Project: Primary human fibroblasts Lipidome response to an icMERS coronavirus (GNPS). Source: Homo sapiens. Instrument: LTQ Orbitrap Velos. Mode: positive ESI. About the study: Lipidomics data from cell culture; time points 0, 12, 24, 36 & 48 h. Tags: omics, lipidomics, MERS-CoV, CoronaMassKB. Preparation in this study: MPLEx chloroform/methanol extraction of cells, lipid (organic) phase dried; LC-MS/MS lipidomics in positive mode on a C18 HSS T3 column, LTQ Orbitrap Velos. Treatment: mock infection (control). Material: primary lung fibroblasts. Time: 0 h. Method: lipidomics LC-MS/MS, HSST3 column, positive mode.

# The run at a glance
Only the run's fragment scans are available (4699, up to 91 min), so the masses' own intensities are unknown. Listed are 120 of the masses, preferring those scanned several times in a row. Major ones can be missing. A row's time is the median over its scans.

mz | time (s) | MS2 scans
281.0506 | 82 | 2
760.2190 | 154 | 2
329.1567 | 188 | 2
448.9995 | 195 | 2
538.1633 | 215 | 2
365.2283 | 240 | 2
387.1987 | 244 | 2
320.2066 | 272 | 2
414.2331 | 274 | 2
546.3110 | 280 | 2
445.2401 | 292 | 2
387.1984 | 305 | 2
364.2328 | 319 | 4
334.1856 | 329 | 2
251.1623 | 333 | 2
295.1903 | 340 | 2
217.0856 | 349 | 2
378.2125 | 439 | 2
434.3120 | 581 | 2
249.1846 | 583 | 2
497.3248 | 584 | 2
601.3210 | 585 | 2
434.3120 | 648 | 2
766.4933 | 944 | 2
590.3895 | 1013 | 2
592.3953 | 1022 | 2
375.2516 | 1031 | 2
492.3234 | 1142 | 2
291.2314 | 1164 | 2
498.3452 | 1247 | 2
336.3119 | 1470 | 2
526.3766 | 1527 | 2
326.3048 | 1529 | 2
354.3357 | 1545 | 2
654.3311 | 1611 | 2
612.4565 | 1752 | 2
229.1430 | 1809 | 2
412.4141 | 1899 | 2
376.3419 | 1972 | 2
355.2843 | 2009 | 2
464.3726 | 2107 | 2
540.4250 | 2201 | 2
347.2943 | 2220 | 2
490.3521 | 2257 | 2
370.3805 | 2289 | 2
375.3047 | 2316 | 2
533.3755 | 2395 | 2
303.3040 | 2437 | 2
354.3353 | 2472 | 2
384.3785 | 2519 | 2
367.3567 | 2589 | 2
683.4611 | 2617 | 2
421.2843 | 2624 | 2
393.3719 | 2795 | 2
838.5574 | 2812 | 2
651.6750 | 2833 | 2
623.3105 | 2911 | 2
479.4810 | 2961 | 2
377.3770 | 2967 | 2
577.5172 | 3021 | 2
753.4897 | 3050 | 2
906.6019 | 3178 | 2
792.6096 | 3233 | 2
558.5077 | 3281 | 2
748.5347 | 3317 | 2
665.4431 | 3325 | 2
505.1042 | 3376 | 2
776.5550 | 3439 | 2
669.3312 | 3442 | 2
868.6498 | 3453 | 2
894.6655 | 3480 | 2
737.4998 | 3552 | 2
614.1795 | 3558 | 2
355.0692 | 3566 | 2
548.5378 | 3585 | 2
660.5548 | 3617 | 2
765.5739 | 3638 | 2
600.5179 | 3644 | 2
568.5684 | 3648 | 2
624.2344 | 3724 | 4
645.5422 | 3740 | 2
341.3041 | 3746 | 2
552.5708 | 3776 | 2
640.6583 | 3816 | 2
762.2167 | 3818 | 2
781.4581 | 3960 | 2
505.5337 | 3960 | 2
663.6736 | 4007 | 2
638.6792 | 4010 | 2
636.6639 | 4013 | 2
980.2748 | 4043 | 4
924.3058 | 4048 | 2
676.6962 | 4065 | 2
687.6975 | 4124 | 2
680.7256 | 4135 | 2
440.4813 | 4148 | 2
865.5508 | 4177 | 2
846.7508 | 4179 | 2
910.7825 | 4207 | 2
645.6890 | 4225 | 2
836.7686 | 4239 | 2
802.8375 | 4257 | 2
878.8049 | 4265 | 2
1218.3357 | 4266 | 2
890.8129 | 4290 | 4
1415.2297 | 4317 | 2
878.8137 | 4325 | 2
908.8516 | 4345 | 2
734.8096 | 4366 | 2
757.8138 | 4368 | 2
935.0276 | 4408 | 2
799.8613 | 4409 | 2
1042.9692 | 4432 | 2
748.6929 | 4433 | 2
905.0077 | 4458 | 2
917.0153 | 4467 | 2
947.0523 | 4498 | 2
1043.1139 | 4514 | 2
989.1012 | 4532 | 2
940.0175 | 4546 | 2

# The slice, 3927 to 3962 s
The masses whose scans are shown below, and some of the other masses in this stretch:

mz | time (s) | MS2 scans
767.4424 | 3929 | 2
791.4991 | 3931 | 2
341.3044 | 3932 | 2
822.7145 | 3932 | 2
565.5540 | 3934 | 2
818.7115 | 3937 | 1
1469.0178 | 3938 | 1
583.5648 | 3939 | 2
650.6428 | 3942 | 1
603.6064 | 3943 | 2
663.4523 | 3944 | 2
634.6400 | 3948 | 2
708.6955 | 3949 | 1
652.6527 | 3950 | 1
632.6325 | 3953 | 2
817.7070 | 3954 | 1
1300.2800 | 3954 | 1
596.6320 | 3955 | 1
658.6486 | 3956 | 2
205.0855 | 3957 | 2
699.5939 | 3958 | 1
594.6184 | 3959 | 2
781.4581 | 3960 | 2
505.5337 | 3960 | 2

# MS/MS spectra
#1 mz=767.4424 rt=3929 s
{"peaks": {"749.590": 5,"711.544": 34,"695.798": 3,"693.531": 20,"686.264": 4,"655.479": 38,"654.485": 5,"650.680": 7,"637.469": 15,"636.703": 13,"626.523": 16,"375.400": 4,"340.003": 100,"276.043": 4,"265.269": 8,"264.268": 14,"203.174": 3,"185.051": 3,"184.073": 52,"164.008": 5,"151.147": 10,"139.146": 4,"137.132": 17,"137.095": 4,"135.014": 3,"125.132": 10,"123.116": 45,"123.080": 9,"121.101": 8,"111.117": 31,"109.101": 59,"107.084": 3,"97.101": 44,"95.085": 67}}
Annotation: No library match. No confident formula. Small ions: 137.132 C10H17+, 125.132 C9H17+, 123.116 C9H15+, 121.101 C9H13+, 111.117 C8H15+, 109.101 C8H13+, 97.101 C7H13+, 95.085 C7H11+.

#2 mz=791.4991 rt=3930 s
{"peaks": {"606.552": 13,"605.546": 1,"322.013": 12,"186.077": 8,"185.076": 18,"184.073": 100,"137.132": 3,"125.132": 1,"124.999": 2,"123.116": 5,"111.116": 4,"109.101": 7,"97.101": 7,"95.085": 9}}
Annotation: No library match. No confident formula. Small ions: 109.101 C8H13+, 97.101 C7H13+, 95.085 C7H11+.

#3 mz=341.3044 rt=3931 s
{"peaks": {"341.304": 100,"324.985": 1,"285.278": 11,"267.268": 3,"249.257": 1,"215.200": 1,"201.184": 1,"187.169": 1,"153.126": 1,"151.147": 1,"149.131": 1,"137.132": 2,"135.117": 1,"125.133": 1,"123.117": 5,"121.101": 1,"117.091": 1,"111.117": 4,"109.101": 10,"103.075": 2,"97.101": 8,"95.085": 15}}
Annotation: Probably MG 18:0, C21H42O4, as [M+H-H2O]+.
Peak formulas, by exact mass:
  95.085: C7H11+
  97.101: C7H13+
  103.075: C5H11O2+
  109.101: C8H13+
  111.117: C8H15+
  117.091: C6H13O2+
  121.101: C9H13+
  123.117: C9H15+
  125.133: C9H17+
  135.117: C10H15+
  137.132: C10H17+
  149.131: C11H17+
  151.147: C11H19+ (loss of C10H22O3)
  187.169: C11H23O2+ (loss of C10H18O)
  215.200: C13H27O2+ (loss of C8H14O)
  249.257: C18H33+ (loss of C3H8O3)
  267.268: C18H35O+ (loss of C3H6O2)
  285.278: C18H37O2+ (loss of C3H4O)
  341.304: C21H41O3+ precursor

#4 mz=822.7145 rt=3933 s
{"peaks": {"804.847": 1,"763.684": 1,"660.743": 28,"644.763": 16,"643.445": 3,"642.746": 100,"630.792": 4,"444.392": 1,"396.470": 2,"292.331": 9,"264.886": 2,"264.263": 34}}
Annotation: Composition C50H96NO7+; not identified further. This scan alone may not settle the call. Some main peaks are unassigned, so the spectrum may be mixed.

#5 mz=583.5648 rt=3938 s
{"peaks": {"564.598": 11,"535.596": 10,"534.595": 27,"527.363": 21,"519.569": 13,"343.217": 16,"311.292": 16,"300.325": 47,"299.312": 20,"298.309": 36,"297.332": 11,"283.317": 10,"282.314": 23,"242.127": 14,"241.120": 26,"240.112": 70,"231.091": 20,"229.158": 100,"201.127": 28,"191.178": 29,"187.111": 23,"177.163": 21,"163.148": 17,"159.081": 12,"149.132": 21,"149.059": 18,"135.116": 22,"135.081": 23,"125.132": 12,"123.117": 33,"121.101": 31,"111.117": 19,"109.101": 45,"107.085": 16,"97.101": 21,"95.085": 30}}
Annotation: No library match. No confident formula. Small ions: 163.148 C12H19+, 149.132 C11H17+, 135.116 C10H15+, 135.081 C9H11O+, 125.132 C9H17+, 123.117 C9H15+, 121.101 C9H13+, 111.117 C8H15+, 109.101 C8H13+, 107.085 C8H11+, 97.101 C7H13+, 95.085 C7H11+.

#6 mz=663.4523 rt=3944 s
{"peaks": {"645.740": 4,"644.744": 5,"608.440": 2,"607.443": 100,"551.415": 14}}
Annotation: Composition C42H64O4P+; not identified further. This scan alone may not settle the call. Some main peaks are unassigned, so the spectrum may be mixed.

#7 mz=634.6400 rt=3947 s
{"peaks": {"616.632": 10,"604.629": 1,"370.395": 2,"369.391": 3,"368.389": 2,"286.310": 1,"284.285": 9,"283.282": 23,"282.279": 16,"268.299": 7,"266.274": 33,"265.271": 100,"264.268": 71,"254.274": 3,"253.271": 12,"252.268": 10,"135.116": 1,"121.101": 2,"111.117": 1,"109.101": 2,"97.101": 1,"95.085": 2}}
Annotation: Ion formula probably C42H82NO2+. The selected precursor is its M+2 isotope peak.

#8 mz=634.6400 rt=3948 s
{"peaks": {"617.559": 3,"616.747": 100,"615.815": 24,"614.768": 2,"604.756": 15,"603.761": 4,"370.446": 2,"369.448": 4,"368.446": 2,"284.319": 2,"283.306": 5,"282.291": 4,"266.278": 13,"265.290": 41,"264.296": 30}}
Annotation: Likely inorganic or metal-containing ion. This scan alone may not settle the call.

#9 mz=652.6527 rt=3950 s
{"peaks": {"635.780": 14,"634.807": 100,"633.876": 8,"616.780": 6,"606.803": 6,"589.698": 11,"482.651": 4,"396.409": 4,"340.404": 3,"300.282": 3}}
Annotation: Likely inorganic or metal-containing ion. This scan alone may not settle the call.

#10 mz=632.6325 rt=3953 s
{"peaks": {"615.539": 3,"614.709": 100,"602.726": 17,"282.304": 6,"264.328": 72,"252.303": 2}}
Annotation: Ion formula probably C42H82NO2+. This scan alone may not settle the call. Some main peaks are unassigned, so the spectrum may be mixed.

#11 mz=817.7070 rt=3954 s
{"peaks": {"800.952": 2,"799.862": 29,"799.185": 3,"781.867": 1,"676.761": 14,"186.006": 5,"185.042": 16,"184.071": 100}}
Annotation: Ion formula probably C47H96N2O6P+. The selected precursor is its M+2 isotope peak.

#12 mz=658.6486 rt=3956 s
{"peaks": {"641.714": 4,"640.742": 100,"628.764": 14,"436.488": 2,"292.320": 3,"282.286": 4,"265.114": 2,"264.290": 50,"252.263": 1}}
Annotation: Composition C44H84NO2+; not identified further. This scan alone may not settle the call. Some main peaks are unassigned, so the spectrum may be mixed.

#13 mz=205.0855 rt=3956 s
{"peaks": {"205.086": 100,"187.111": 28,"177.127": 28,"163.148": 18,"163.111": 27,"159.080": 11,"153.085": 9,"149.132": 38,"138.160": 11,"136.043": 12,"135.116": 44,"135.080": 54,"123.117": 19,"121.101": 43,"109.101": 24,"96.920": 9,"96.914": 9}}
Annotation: Ion formula probably C12H13O3+. This spectrum alone may not be enough to confirm it.

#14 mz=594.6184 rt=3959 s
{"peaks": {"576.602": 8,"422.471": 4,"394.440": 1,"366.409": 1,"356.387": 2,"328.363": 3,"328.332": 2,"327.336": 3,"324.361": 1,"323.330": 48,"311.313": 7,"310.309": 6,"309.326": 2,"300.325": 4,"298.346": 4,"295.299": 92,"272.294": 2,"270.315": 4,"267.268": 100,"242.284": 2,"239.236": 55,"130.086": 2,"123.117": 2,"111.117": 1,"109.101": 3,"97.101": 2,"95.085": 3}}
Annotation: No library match. Candidate ion formulas, none certain: C39H80NO2+ 0.61. Under C39H80NO2+: peaks explained: 323.330 C22H43O+, 310.309 C20H40NO+, 295.299 C20H39O+, 270.315 C18H40N+, 267.268 C18H35O+, 239.236 C16H31O+.

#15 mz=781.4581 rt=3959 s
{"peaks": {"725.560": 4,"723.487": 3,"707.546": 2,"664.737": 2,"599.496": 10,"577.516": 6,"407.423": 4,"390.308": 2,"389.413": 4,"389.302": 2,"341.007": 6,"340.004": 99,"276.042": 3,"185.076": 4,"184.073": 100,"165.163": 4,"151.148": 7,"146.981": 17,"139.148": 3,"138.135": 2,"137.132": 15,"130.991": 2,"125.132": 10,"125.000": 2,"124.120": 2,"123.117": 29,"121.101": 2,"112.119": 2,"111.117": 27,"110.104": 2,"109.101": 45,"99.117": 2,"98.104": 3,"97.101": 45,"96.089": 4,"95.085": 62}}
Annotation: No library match. No confident formula. Small ions: 151.148 C11H19+, 137.132 C10H17+, 125.132 C9H17+, 123.117 C9H15+, 111.117 C8H15+, 109.101 C8H13+, 97.101 C7H13+, 95.085 C7H11+.

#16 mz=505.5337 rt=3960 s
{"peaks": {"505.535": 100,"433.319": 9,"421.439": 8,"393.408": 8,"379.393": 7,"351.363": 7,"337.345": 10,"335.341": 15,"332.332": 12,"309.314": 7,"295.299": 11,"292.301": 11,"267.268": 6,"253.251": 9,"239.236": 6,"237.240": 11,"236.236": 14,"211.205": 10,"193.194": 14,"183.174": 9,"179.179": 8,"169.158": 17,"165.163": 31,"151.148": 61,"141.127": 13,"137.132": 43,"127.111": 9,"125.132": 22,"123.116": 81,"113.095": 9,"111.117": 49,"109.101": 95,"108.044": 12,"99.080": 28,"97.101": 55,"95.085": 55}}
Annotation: Likely formula C35H68O ([M+H]+, ion C35H69O+).
Peak formulas, by exact mass:
  95.085: C7H11+
  97.101: C7H13+
  99.080: C6H11O+
  109.101: C8H13+
  111.117: C8H15+
  113.095: C7H13O+
  123.116: C9H15+
  125.132: C9H17+
  127.111: C8H15O+
  137.132: C10H17+
  141.127: C9H17O+
  151.148: C11H19+
  165.163: C12H21+
  169.158: C11H21O+
  179.179: C13H23+
  183.174: C12H23O+
  193.194: C14H25+
  211.205: C14H27O+
  239.236: C16H31O+
  253.251: C17H33O+
  267.268: C18H35O+
  295.299: C20H39O+
  309.314: C21H41O+ (loss of C14H28)
  337.345: C23H45O+ (loss of C12H24)
  351.363: C24H47O+ (loss of C11H22)
  379.393: C26H51O+ (loss of C9H18)
  393.408: C27H53O+ (loss of C8H16)
  421.439: C29H57O+ (loss of C6H12)
  505.535: C35H69O+ precursor
Possible structures for C35H68O [M+H]+ (probability):
  pentatriacont-26-en-2-one, CCCCCCCCC=CCCCCCCCCCCCCCCCCCCCCCCCC(C)=O (0.07)
  pentatriacont-9-en-18-one, CCCCCCCCC=CCCCCCCCC(=O)CCCCCCCCCCCCCCCCC (0.06)
  something else (0.87)

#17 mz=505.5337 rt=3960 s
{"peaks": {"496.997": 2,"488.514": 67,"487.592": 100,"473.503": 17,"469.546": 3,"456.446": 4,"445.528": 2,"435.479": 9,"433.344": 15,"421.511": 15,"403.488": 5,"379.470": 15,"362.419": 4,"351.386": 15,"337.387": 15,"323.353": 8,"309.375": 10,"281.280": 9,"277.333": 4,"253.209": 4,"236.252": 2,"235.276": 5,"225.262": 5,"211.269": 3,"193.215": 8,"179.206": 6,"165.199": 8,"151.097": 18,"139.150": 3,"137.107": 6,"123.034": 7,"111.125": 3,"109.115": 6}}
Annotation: Composition C35H69O+; not identified further. This scan alone may not settle the call. Some main peaks are unassigned, so the spectrum may be mixed.

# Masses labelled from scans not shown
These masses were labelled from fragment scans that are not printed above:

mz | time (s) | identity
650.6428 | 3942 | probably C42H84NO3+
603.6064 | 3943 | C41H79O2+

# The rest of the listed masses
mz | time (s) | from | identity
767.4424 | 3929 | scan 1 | not assigned
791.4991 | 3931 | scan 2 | not assigned
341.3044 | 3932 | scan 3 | likely MG 18:0, C21H42O4 [M+H-H2O]+
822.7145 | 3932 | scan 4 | probably C50H96NO7+ (the spectrum may be mixed)
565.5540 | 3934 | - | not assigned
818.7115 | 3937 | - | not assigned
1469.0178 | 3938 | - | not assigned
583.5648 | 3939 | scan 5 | not assigned
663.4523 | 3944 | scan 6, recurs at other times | probably C42H64O4P+ (the spectrum may be mixed) (perhaps background, or a peak's tail)
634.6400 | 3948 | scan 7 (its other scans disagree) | perhaps an isotope peak of C42H82NO2+
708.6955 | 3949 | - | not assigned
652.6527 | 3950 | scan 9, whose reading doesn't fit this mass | not assigned
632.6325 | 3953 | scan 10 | tentatively C42H82NO2+ (the spectrum may be mixed)
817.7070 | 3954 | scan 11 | perhaps an isotope peak of C47H96N2O6P+
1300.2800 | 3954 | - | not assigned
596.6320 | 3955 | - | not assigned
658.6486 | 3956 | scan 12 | probably C44H84NO2+ (the spectrum may be mixed)
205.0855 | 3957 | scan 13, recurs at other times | tentatively C12H13O3+ (perhaps background, or a peak's tail)
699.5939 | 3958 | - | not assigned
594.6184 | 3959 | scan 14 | not assigned
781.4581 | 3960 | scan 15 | not assigned
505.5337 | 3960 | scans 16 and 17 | probably C35H68O [M+H]+